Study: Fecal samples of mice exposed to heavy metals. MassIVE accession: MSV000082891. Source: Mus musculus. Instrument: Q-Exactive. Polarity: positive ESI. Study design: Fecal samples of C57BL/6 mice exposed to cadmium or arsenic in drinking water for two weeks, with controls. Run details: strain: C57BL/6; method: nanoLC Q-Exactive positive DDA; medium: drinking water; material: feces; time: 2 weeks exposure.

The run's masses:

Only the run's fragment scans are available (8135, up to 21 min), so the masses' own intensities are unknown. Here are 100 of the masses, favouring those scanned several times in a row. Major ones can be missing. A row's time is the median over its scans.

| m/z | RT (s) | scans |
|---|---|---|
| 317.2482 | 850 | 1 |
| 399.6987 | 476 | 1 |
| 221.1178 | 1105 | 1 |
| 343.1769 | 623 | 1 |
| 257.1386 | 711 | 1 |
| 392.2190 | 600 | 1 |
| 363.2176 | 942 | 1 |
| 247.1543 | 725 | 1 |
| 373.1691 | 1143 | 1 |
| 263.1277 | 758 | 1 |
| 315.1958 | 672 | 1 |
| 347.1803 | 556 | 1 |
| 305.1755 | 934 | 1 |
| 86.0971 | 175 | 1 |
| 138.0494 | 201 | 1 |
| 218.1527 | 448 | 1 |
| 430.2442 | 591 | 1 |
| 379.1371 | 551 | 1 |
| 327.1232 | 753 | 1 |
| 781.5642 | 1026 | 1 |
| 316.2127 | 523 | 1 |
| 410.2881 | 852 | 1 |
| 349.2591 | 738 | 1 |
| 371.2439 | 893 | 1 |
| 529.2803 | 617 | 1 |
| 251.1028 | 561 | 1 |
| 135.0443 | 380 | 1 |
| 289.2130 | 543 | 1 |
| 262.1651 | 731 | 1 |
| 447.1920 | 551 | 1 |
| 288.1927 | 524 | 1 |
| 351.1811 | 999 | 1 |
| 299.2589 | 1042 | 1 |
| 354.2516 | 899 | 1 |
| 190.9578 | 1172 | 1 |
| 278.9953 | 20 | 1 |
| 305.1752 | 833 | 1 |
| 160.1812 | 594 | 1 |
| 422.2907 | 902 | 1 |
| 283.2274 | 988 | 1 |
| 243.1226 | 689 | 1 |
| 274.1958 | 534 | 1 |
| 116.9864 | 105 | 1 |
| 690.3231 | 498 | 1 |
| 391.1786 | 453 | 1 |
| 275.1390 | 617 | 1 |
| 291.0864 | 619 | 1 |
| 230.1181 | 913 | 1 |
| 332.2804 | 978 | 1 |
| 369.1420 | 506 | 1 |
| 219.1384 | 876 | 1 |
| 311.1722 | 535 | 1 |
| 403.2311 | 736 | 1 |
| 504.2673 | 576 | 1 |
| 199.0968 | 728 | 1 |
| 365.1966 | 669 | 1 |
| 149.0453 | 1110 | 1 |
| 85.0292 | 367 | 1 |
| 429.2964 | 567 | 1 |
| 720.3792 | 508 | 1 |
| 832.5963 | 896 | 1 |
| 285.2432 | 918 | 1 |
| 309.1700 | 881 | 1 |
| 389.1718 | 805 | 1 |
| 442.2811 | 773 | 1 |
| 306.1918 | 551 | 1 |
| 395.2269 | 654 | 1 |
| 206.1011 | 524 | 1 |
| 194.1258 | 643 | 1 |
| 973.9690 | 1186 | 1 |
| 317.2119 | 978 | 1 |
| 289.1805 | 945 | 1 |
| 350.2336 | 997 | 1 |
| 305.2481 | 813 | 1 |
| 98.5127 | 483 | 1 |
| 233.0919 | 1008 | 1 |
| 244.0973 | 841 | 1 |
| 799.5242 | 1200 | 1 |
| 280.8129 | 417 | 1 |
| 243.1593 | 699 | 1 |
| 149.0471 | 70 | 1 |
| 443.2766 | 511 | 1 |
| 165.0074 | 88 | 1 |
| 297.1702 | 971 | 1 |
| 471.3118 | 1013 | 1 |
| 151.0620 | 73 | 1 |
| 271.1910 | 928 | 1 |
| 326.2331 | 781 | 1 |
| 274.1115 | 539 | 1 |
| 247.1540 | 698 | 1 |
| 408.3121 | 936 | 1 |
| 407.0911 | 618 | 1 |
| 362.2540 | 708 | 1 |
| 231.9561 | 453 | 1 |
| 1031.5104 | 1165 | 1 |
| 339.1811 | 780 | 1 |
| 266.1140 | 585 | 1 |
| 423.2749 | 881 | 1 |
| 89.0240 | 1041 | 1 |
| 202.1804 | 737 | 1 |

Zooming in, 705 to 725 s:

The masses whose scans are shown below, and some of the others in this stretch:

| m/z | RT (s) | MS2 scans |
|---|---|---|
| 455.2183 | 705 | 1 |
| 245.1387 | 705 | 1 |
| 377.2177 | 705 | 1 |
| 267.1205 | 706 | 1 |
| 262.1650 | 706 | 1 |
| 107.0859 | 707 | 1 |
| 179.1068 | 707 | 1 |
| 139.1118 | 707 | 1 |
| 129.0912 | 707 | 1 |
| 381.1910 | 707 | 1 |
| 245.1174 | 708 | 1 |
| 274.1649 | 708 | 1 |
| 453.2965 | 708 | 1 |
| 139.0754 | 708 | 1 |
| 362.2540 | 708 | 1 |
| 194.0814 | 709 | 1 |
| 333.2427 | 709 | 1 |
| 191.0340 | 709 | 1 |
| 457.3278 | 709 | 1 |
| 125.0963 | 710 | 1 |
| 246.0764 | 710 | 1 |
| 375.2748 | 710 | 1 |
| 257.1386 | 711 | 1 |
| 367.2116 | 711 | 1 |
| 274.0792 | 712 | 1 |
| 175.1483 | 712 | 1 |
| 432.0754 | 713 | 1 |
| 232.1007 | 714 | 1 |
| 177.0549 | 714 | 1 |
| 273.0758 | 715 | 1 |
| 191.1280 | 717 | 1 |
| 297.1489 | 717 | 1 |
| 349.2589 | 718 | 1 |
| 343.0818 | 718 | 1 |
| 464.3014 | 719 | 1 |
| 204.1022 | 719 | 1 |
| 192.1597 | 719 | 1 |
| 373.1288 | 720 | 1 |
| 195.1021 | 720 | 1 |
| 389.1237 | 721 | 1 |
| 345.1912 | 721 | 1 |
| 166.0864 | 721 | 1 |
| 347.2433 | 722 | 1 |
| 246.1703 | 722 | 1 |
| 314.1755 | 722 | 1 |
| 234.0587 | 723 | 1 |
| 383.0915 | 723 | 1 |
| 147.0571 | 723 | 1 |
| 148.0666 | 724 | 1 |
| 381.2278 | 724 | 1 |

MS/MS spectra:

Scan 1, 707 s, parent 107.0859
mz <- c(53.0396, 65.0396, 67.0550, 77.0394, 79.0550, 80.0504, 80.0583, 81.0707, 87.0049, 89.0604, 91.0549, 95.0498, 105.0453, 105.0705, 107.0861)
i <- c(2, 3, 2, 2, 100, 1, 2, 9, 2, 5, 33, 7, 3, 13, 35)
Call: Ion formula probably C8H11+. Estimated probability 0.82.
Peaks: 79.0550: C6H7+ loss of C2H4; 81.0707: C6H9+ loss of C2H2; 91.0549: C7H7+ loss of CH4; 107.0861: C8H11+ precursor

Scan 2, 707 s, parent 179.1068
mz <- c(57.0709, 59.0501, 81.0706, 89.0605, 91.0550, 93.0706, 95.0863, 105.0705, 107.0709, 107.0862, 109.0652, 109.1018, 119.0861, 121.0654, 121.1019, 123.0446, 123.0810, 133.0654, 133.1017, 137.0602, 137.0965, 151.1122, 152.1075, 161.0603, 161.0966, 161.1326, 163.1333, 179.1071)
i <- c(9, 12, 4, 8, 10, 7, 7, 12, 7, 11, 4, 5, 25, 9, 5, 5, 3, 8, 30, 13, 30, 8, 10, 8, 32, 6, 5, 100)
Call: Ion formula C11H15O2+; adduct and structure open. Estimated probability 1.00.
Peaks: 57.0709: C4H9+ loss of C7H6O2; 59.0501: C3H7O+ loss of C8H8O; 81.0706: C6H9+ loss of C5H6O2; 91.0550: C7H7+ loss of C4H8O2; 93.0706: C7H9+ loss of C4H6O2; 95.0863: C7H11+ loss of C4H4O2; 105.0705: C8H9+ loss of C3H6O2; 107.0862: C8H11+ loss of C3H4O2; 109.0652: C7H9O+ loss of C4H6O; 109.1018: C8H13+ loss of C3H2O2; 119.0861: C9H11+ loss of C2H4O2; 121.0654: C8H9O+ loss of C3H6O; 121.1019: C9H13+ loss of C2H2O2; 123.0446: C7H7O2+ loss of C4H8; 123.0810: C8H11O+ loss of C3H4O; 133.0654: C9H9O+ loss of C2H6O; 133.1017: C10H13+ loss of CH2O2; 137.0602: C8H9O2+ loss of C3H6; 137.0965: C9H13O+ loss of C2H2O; 151.1122: C10H15O+ loss of CO; 161.0966: C11H13O+ loss of H2O; 179.1071: C11H15O2+ precursor

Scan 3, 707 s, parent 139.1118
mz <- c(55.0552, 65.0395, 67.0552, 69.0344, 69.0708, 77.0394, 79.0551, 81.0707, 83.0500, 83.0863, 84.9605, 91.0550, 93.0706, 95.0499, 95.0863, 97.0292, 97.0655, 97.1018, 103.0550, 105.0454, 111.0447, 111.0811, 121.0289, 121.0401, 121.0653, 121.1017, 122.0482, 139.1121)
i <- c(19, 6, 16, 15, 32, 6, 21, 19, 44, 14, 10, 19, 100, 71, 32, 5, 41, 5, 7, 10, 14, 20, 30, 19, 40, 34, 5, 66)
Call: Ion formula C9H15O+; adduct and structure open. Estimated probability 1.00.
Peaks: 55.0552: C4H7+ loss of C5H8O; 65.0395: C5H5+ loss of C4H10O; 67.0552: C5H7+ loss of C4H8O; 69.0344: C4H5O+ loss of C5H10; 69.0708: C5H9+ loss of C4H6O; 77.0394: C6H5+; 79.0551: C6H7+ loss of C3H8O; 81.0707: C6H9+ loss of C3H6O; 83.0500: C5H7O+ loss of C4H8; 83.0863: C6H11+ loss of C3H4O; 91.0550: C7H7+; 93.0706: C7H9+ loss of C2H6O; 95.0499: C6H7O+ loss of C3H8; 95.0863: C7H11+ loss of C2H4O; 97.0655: C6H9O+ loss of C3H6; 97.1018: C7H13+ loss of C2H2O; 111.0811: C7H11O+ loss of C2H4; 121.1017: C9H13+ loss of H2O; 139.1121: C9H15O+ precursor

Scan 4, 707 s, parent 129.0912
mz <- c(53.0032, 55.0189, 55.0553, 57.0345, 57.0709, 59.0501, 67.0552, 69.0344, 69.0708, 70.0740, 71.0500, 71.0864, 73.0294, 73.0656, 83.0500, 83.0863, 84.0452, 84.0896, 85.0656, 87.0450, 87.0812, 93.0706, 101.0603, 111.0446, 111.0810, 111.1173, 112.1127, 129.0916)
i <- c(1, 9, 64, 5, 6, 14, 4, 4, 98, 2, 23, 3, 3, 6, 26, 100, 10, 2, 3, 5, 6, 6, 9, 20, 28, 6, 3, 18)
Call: Likely formula C7H12O2 ([M+H]+, ion C7H13O2+). Estimated probability 0.90.
Peaks: 55.0189: C3H3O+ loss of C4H10O; 55.0553: C4H7+ loss of C3H6O2; 57.0345: C3H5O+ loss of C4H8O; 57.0709: C4H9+ loss of C3H4O2; 59.0501: C3H7O+ loss of C4H6O; 67.0552: C5H7+ loss of C2H6O2; 69.0344: C4H5O+ loss of C3H8O; 69.0708: C5H9+ loss of C2H4O2; 71.0500: C4H7O+ loss of C3H6O; 73.0656: C4H9O+ loss of C3H4O; 83.0500: C5H7O+ loss of C2H6O; 83.0863: C6H11+ loss of CH2O2; 87.0450: C4H7O2+ loss of C3H6; 87.0812: C5H11O+ loss of C2H2O; 93.0706: C7H9+ loss of 2 H2O; 101.0603: C5H9O2+ loss of C2H4; 111.0810: C7H11O+ loss of H2O; 129.0916: C7H13O2+ precursor

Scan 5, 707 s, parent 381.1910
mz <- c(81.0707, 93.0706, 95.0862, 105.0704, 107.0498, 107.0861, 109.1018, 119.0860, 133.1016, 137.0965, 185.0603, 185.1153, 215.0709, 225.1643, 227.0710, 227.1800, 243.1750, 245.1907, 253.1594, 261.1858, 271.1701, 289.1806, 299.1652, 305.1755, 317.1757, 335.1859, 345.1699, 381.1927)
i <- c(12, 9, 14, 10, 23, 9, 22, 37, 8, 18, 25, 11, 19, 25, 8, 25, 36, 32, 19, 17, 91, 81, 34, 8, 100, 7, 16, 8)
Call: Likely formula C20H28O7 ([M+H]+, ion C20H29O7+). Estimated probability 0.82.
Peaks: 81.0707: C6H9+; 93.0706: C7H9+; 95.0862: C7H11+; 105.0704: C8H9+; 107.0498: C7H7O+; 107.0861: C8H11+; 109.1018: C8H13+; 119.0860: C9H11+; 133.1016: C10H13+; 137.0965: C9H13O+; 185.0603: C12H9O2+; 225.1643: C17H21+ loss of C3H8O7; 227.1800: C17H23+ loss of C3H6O7; 243.1750: C17H23O+ loss of C3H6O6; 245.1907: C17H25O+ loss of C3H4O6; 253.1594: C18H21O+; 261.1858: C17H25O2+ loss of C3H4O5; 271.1701: C18H23O2+ loss of C2H6O5; 289.1806: C18H25O3+ loss of C2H4O4; 299.1652: C19H23O3+; 305.1755: C18H25O4+ loss of C2H4O3; 317.1757: C19H25O4+ loss of CH2O2 + H2O; 335.1859: C19H27O5+ loss of CH2O2; 345.1699: C20H25O5+ loss of 2 H2O; 381.1927: C20H29O7+ precursor

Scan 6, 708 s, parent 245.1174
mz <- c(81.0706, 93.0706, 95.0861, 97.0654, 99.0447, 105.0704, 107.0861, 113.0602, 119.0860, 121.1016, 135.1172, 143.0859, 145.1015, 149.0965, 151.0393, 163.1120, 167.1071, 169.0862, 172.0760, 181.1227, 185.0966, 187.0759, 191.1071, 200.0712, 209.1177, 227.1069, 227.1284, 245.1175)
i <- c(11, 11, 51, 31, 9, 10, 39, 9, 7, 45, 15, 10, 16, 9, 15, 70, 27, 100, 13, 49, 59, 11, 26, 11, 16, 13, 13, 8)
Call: Ion formula C15H17O3+; adduct and structure open. Estimated probability 0.93.
Peaks: 81.0706: C6H9+ loss of C9H8O3; 93.0706: C7H9+ loss of C8H8O3; 95.0861: C7H11+ loss of C8H6O3; 97.0654: C6H9O+ loss of C9H8O2; 99.0447: C5H7O2+ loss of C10H10O; 105.0704: C8H9+ loss of C7H8O3; 107.0861: C8H11+ loss of C7H6O3; 113.0602: C6H9O2+ loss of C9H8O; 119.0860: C9H11+ loss of C6H6O3; 121.1016: C9H13+ loss of C6H4O3; 143.0859: C11H11+ loss of C4H6O3; 145.1015: C11H13+ loss of C4H4O3; 149.0965: C10H13O+ loss of C5H4O2; 151.0393: C8H7O3+ loss of C7H10; 163.1120: C11H15O+ loss of C4H2O2; 169.0862: C9H13O3+ loss of C6H4; 185.0966: C13H13O+ loss of C2H4O2; 187.0759: C12H11O2+ loss of C3H6O; 191.1071: C12H15O2+ loss of C3H2O; 227.1069: C15H15O2+ loss of H2O; 245.1175: C15H17O3+ precursor

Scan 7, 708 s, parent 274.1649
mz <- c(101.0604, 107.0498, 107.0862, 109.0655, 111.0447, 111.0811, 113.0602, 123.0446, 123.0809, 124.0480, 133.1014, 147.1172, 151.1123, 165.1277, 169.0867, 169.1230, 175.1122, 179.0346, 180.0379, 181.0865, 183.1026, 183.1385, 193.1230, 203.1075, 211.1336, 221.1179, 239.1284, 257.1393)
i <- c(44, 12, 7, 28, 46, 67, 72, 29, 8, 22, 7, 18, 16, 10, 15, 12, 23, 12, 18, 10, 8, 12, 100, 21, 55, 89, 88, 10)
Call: Likely formula C13H20O5 ([M+NH4]+, ion C13H24NO5+). Estimated probability 0.97.
Candidates for C13H20O5 [M+NH4]+, with the chance of each: 37% CC1CC(C)(C2OC(=O)C(C)C(O)C2C)OC1=O; 8% CC(=O)C1(C)CC2(O)CC(C)(C(C)=O)OC2(C)O1; 55% none of these
Peaks: 101.0604: C5H9O2+ loss of C8H15NO3; 107.0498: C7H7O+; 107.0862: C8H11+ loss of C5H13NO5; 109.0655: C7H9O+ loss of C6H15NO4; 111.0447: C6H7O2+ loss of C7H17NO3; 111.0811: C7H11O+ loss of C6H13NO4; 113.0602: C6H9O2+ loss of C7H15NO3; 123.0446: C7H7O2+; 123.0809: C8H11O+ loss of C5H13NO4; 133.1014: C10H13+; 147.1172: C11H15+; 151.1123: C10H15O+ loss of C3H9NO4; 165.1277: C11H17O+ loss of C2H7NO4; 169.0867: C9H13O3+ loss of C4H11NO2; 169.1230: C10H17O2+ loss of C3H7NO3; 175.1122: C12H15O+; 181.0865: C10H13O3+; 183.1026: C10H15O3+ loss of C3H9NO2; 183.1385: C11H19O2+ loss of C2H5NO3; 193.1230: C12H17O2+; 203.1075: C13H15O2+; 211.1336: C12H19O3+ loss of CH5NO2; 221.1179: C13H17O3+ loss of 2 H2O + NH3; 239.1284: C13H19O4+ loss of H2O + NH3; 257.1393: C13H21O5+ loss of NH3

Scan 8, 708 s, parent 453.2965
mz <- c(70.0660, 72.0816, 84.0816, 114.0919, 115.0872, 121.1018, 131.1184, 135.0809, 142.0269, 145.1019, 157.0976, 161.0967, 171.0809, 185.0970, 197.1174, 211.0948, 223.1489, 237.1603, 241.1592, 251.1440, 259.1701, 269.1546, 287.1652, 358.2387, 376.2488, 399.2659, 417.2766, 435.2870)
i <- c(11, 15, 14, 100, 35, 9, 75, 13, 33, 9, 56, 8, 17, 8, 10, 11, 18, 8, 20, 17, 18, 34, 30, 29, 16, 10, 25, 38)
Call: Ion formula C24H41N2O6+; adduct and structure open. Estimated probability 0.94.
Peaks: 70.0660: C4H8N+; 72.0816: C4H10N+; 84.0816: C5H10N+; 114.0919: C6H12NO+; 115.0872: C5H11N2O+; 121.1018: C9H13+; 131.1184: C6H15N2O+; 135.0809: C9H11O+; 142.0269: C6H6O4+•; 145.1019: C11H13+; 157.0976: C7H13N2O2+; 161.0967: C11H13O+; 171.0809: C12H11O+; 185.0970: C13H13O+; 197.1174: C11H17O3+; 223.1489: C17H19+; 237.1603: C13H21N2O2+; 241.1592: C17H21O+; 259.1701: C17H23O2+ loss of C7H18N2O4; 358.2387: C22H32NO3+; 376.2488: C22H34NO4+ loss of C2H7NO2; 399.2659: C24H35N2O3+ loss of 3 H2O; 417.2766: C24H37N2O4+ loss of 2 H2O; 435.2870: C24H39N2O5+ loss of H2O

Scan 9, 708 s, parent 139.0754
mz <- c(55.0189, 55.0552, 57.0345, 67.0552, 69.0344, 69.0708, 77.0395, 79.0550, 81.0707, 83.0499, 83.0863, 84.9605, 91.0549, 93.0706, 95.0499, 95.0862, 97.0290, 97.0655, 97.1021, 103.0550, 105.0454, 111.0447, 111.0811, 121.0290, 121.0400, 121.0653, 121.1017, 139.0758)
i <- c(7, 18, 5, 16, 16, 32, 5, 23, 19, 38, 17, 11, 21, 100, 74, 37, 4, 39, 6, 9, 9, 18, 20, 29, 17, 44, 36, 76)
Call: Ion formula C8H11O2+; adduct and structure open. Estimated probability 1.00.
Peaks: 55.0189: C3H3O+ loss of C5H8O; 55.0552: C4H7+ loss of C4H4O2; 57.0345: C3H5O+ loss of C5H6O; 67.0552: C5H7+ loss of C3H4O2; 69.0344: C4H5O+ loss of C4H6O; 69.0708: C5H9+ loss of C3H2O2; 77.0395: C6H5+ loss of C2H6O2; 79.0550: C6H7+ loss of C2H4O2; 81.0707: C6H9+ loss of C2H2O2; 83.0499: C5H7O+ loss of C3H4O; 83.0863: C6H11+ loss of C2O2; 91.0549: C7H7+ loss of CH4O2; 93.0706: C7H9+ loss of CH2O2; 95.0499: C6H7O+ loss of C2H4O; 95.0862: C7H11+ loss of CO2; 97.0290: C5H5O2+ loss of C3H6; 97.0655: C6H9O+ loss of C2H2O; 103.0550: C8H7+ loss of 2 H2O; 111.0447: C6H7O2+ loss of C2H4; 111.0811: C7H11O+ loss of CO; 121.0653: C8H9O+ loss of H2O; 139.0758: C8H11O2+ precursor

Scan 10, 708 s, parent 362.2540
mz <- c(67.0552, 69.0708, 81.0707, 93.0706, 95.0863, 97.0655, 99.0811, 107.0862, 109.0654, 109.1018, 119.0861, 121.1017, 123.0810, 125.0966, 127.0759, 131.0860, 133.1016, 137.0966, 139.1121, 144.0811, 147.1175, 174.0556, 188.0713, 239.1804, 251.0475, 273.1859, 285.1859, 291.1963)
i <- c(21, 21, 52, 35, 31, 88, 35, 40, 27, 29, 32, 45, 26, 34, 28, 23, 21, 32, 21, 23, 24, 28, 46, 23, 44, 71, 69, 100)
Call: Ion formula C18H36NO6+; adduct and structure open. Estimated probability 1.00.
Peaks: 67.0552: C5H7+; 69.0708: C5H9+; 81.0707: C6H9+; 93.0706: C7H9+; 95.0863: C7H11+; 97.0655: C6H9O+; 99.0811: C6H11O+; 107.0862: C8H11+; 109.0654: C7H9O+; 109.1018: C8H13+; 119.0861: C9H11+; 121.1017: C9H13+; 123.0810: C8H11O+; 125.0966: C8H13O+; 127.0759: C7H11O2+; 131.0860: C10H11+; 133.1016: C10H13+; 137.0966: C9H13O+; 139.1121: C9H15O+; 147.1175: C11H15+; 273.1859: C18H25O2+; 291.1963: C18H27O3+

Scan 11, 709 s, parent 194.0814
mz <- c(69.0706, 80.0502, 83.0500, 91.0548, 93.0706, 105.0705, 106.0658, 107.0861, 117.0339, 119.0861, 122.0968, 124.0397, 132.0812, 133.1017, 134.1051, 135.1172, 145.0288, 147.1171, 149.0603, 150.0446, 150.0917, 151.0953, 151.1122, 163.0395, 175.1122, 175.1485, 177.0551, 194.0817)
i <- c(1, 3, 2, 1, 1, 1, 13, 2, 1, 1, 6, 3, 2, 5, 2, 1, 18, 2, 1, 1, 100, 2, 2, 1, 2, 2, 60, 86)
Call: Ion formula C10H12NO3+; adduct and structure open. Estimated probability 0.99.
Peaks: 106.0658: C7H8N+ loss of C3H4O3; 122.0968: C8H12N+ loss of C2O3; 145.0288: C9H5O2+; 150.0917: C9H12NO+ loss of CO2; 177.0551: C10H9O3+ loss of NH3; 194.0817: C10H12NO3+ precursor

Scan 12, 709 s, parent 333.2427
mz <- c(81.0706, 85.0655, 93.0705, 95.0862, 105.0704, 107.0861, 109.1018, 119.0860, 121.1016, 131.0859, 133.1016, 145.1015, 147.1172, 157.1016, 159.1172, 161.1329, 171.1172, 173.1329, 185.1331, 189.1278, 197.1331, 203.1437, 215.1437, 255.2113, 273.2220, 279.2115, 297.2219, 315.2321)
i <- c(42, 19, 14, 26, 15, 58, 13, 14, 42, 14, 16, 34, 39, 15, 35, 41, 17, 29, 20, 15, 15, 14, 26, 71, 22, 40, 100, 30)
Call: Likely formula C21H32O3 ([M+H]+, ion C21H33O3+). Estimated probability 0.83.
Candidates for C21H32O3 [M+H]+, with the chance of each: 24% Alfaxalone, CC(=O)C1CCC2C3CCC4CC(O)CCC4(C)C3C(=O)CC12C; 6% CC(=O)C1CCC2C3CCC4CCC(O)CC4(C)C3C(=O)CC12C; 5% CC(=O)C1CCC2C3CCC4CCCC(O)C4(C)C3C(=O)CC12C; 5% CC(=O)C1CCC2C3CCC4CC(O)C(=O)CC4(C)C3CCC12C; 3% CC(=O)C1CCC2(C)C(CCC3C4CCC(=O)OC4(C)CCC32)C1 (in silico); 57% none of these
Peaks: 81.0706: C6H9+; 85.0655: C5H9O+; 93.0705: C7H9+; 95.0862: C7H11+; 105.0704: C8H9+; 107.0861: C8H11+; 109.1018: C8H13+; 119.0860: C9H11+; 121.1016: C9H13+; 131.0859: C10H11+; 133.1016: C10H13+; 145.1015: C11H13+ loss of C10H20O3; 147.1172: C11H15+ loss of C10H18O3; 157.1016: C12H13+ loss of C9H20O3; 159.1172: C12H15+ loss of C9H18O3; 161.1329: C12H17+ loss of C9H16O3; 171.1172: C13H15+ loss of C8H18O3; 173.1329: C13H17+ loss of C8H16O3; 185.1331: C14H17+ loss of C7H16O3; 189.1278: C13H17O+ loss of C8H16O2; 203.1437: C14H19O+ loss of C7H14O2; 215.1437: C15H19O+ loss of C6H14O2; 255.2113: C19H27+ loss of C2H6O3; 273.2220: C19H29O+ loss of C2H4O2; 279.2115: C21H27+ loss of 3 H2O; 297.2219: C21H29O+ loss of 2 H2O; 315.2321: C21H31O2+ loss of H2O

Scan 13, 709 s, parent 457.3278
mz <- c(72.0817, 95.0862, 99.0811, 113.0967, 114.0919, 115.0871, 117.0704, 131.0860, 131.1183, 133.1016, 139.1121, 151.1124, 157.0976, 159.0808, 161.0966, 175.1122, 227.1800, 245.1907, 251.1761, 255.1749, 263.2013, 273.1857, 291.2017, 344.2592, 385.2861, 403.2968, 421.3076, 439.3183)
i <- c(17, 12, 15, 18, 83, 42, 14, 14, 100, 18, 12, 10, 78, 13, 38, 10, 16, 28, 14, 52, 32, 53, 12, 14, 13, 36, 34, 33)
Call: Likely formula C24H44N2O6 ([M+H]+, ion C24H45N2O6+). Estimated probability 0.85.
Peaks: 72.0817: C4H10N+; 95.0862: C7H11+; 99.0811: C6H11O+; 113.0967: C7H13O+; 114.0919: C6H12NO+; 115.0871: C5H11N2O+; 117.0704: C9H9+; 131.0860: C10H11+; 131.1183: C6H15N2O+; 133.1016: C10H13+; 139.1121: C9H15O+; 151.1124: C10H15O+; 157.0976: C7H13N2O2+; 159.0808: C11H11O+; 161.0966: C11H13O+; 175.1122: C12H15O+; 227.1800: C17H23+; 245.1907: C17H25O+; 251.1761: C14H23N2O2+; 263.2013: C17H27O2+ loss of C7H18N2O4; 344.2592: C22H34NO2+; 385.2861: C24H37N2O2+; 403.2968: C24H39N2O3+ loss of 3 H2O; 421.3076: C24H41N2O4+ loss of 2 H2O; 439.3183: C24H43N2O5+ loss of H2O

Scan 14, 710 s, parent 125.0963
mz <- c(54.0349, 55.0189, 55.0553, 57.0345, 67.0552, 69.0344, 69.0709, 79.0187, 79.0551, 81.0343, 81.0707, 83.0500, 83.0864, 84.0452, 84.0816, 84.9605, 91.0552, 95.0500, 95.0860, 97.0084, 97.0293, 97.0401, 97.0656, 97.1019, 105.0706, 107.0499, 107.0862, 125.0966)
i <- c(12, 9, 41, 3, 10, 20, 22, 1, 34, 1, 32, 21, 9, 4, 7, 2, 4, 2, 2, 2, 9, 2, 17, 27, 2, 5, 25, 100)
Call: The ion is best explained as C8H13O+.
Peaks: 55.0189: C3H3O+ loss of C5H10; 55.0553: C4H7+ loss of C4H6O; 57.0345: C3H5O+ loss of C5H8; 67.0552: C5H7+ loss of C3H6O; 69.0344: C4H5O+ loss of C4H8; 69.0709: C5H9+ loss of C3H4O; 79.0551: C6H7+ loss of C2H6O; 81.0707: C6H9+ loss of C2H4O; 83.0500: C5H7O+ loss of C3H6; 83.0864: C6H11+ loss of C2H2O; 91.0552: C7H7+; 95.0500: C6H7O+ loss of C2H6; 95.0860: C7H11+ loss of CH2O; 97.0656: C6H9O+ loss of C2H4; 97.1019: C7H13+ loss of CO; 107.0862: C8H11+ loss of H2O; 125.0966: C8H13O+ precursor

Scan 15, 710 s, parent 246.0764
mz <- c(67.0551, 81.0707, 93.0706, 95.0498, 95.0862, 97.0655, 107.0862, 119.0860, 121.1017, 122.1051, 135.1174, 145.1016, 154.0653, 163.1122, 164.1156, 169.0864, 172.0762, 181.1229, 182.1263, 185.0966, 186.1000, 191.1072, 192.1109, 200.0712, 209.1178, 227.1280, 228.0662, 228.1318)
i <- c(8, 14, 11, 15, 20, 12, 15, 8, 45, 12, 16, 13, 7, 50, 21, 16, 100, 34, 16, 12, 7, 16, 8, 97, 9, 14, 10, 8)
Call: Likely formula C13H11NO4 ([M+H]+, ion C13H12NO4+).

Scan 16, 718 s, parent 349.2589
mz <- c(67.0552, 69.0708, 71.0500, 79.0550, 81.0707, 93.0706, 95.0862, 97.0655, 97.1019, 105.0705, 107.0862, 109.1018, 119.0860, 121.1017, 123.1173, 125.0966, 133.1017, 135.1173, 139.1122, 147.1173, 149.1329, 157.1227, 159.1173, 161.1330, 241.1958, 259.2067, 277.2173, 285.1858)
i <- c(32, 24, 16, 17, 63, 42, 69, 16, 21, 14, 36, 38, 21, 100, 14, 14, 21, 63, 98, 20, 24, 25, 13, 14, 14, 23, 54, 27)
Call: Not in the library, but it fragments like FA 18:1;O2 offset by +34.0055 = +H2O2. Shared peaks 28, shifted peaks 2. Formula C18H36O6, [M+H]+. The link is tentative.
Peaks: 67.0552: C5H7+; 69.0708: C5H9+; 71.0500: C4H7O+; 79.0550: C6H7+; 81.0707: C6H9+; 93.0706: C7H9+; 95.0862: C7H11+; 97.0655: C6H9O+; 97.1019: C7H13+; 105.0705: C8H9+; 107.0862: C8H11+; 109.1018: C8H13+; 119.0860: C9H11+; 121.1017: C9H13+; 123.1173: C9H15+; 125.0966: C8H13O+; 135.1173: C10H15+; 139.1122: C9H15O+; 147.1173: C11H15+; 149.1329: C11H17+; 157.1227: C9H17O2+ loss of C9H20O4; 159.1173: C12H15+

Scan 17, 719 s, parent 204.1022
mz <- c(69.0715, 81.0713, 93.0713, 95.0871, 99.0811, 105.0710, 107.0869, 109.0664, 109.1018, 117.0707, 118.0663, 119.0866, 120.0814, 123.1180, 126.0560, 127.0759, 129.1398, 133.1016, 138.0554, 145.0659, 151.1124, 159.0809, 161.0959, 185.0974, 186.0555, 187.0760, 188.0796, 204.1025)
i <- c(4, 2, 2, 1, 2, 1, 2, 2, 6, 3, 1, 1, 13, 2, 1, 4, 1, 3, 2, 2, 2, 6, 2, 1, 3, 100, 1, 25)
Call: Ion formula C12H14NO2+; adduct and structure open. Estimated probability 1.00.
Peaks: 120.0814: C8H10N+ loss of C4H4O2; 127.0759: C7H11O2+ loss of C5H3N; 159.0809: C11H11O+ loss of CH3NO; 187.0760: C12H11O2+ loss of NH3; 204.1025: C12H14NO2+ precursor

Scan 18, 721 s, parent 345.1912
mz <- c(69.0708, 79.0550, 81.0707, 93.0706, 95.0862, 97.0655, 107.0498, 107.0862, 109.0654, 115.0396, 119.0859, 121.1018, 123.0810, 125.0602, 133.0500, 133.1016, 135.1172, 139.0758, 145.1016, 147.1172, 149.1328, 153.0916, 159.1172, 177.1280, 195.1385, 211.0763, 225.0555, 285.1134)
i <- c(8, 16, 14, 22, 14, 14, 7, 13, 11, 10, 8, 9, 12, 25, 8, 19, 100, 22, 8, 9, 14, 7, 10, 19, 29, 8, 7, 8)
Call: Likely formula C17H28O7 ([M+H]+, ion C17H29O7+). Estimated probability 0.97.
Candidates for C17H28O7 [M+H]+, with the chance of each: 13% CCC=CCC1C(CC(=O)O)CCC1OC1OCC(O)C(O)C1O (in silico); 87% none of these
Peaks: 69.0708: C5H9+; 79.0550: C6H7+; 81.0707: C6H9+; 93.0706: C7H9+; 95.0862: C7H11+; 97.0655: C6H9O+; 107.0498: C7H7O+; 107.0862: C8H11+; 109.0654: C7H9O+; 115.0396: C5H7O3+; 119.0859: C9H11+; 121.1018: C9H13+; 123.0810: C8H11O+; 125.0602: C7H9O2+; 133.0500: C5H9O4+; 133.1016: C10H13+; 135.1172: C10H15+; 139.0758: C8H11O2+; 145.1016: C11H13+; 147.1172: C11H15+ loss of C6H14O7; 149.1328: C11H17+ loss of C6H12O7; 153.0916: C9H13O2+ loss of C8H16O5; 159.1172: C12H15+; 177.1280: C12H17O+ loss of C5H12O6; 195.1385: C12H19O2+ loss of C5H10O5

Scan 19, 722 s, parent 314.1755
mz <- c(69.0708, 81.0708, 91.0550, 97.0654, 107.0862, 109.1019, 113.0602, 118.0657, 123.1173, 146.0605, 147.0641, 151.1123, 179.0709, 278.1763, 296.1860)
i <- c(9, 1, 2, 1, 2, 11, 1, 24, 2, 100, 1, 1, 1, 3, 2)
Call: Ion formula C19H24NO3+; adduct and structure open. Estimated probability 0.98.
Peaks: 69.0708: C5H9+; 109.1019: C8H13+; 118.0657: C8H8N+ loss of C11H16O3; 146.0605: C9H8NO+ loss of C10H16O2

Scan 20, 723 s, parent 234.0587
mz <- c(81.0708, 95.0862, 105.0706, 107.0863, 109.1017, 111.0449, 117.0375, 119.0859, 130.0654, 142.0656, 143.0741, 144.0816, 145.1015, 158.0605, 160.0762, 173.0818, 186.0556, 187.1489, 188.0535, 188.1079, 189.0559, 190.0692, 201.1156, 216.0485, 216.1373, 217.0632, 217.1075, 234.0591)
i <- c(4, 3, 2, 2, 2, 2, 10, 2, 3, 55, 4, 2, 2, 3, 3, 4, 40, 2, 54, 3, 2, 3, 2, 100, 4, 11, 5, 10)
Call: Likely formula C12H11NO2S ([M+H]+, ion C12H12NO2S+). Estimated probability 0.85.
Peaks: 142.0656: C10H8N+ loss of C2H4O2S; 186.0556: C11H8NO2+ loss of CH4S; 188.0535: C11H10NS+ loss of CH2O2; 216.0485: C12H10NOS+ loss of H2O; 234.0591: C12H12NO2S+ precursor

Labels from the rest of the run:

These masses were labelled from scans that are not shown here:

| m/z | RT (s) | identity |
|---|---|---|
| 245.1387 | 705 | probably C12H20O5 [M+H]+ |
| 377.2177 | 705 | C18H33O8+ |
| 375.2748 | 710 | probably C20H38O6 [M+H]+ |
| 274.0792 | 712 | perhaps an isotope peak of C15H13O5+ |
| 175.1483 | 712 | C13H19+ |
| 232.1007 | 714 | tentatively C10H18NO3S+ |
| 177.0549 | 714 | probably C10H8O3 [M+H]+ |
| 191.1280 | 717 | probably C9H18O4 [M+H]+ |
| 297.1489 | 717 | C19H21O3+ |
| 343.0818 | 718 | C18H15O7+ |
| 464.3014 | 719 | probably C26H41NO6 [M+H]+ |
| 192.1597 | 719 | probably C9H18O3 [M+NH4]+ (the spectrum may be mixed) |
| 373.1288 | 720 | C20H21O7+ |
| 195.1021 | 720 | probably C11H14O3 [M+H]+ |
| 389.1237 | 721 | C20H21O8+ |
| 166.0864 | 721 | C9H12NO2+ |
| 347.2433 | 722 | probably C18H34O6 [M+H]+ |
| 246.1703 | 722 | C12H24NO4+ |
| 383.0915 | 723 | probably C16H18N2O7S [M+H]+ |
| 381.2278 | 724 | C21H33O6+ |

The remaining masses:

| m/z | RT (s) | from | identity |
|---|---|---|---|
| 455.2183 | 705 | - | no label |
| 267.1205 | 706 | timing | probably [M+Na]+ of the molecule that gives 245.1387 (C12H20O5) |
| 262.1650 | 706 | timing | probably [M+NH4]+ of the molecule that gives 245.1387 (C12H20O5) |
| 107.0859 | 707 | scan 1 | tentatively C8H11+ |
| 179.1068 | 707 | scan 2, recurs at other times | C11H15O2+ (perhaps background, or a peak's tail) |
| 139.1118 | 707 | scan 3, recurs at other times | C9H15O+ (perhaps background, or a peak's tail) |
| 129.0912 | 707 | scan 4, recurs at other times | probably C7H12O2 [M+H]+ (perhaps background, or a peak's tail) |
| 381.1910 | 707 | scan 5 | probably C20H28O7 [M+H]+ |
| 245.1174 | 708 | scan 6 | C15H17O3+ |
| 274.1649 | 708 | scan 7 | probably C13H20O5 [M+NH4]+ |
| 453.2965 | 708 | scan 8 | C24H41N2O6+ |
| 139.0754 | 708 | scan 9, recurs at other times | C8H11O2+ (perhaps background, or a peak's tail) |
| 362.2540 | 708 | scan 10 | C18H36NO6+ |
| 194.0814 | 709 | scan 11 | C10H12NO3+ |
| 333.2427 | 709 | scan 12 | probably C21H32O3 [M+H]+ |
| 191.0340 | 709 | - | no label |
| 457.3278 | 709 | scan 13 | probably C24H44N2O6 [M+H]+ |
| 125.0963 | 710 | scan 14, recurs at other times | C8H13O+ (perhaps background, or a peak's tail) |
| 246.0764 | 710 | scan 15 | probably C13H11NO4 [M+H]+ |
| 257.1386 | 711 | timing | probably [M+H]+ of the molecule that gives 274.1649 (C13H20O5) |
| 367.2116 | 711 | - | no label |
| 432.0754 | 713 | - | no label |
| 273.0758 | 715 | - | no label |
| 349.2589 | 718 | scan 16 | probably C18H36O6 [M+H]+ |
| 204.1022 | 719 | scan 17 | C12H14NO2+ |
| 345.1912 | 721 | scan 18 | probably C17H28O7 [M+H]+ |
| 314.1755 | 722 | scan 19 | C19H24NO3+ |
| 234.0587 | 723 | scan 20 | probably C12H11NO2S [M+H]+ |
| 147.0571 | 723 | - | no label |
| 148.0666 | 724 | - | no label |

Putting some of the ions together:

- At 705 s, 3 masses probably come from one molecule, C12H20O5: 245.1387 [M+H]+, 267.1205 [M+Na]+ and 262.1650 [M+NH4]+.
- At 708 s, 2 masses probably come from one molecule, C13H20O5: 274.1649 [M+NH4]+ and 257.1386 [M+H]+.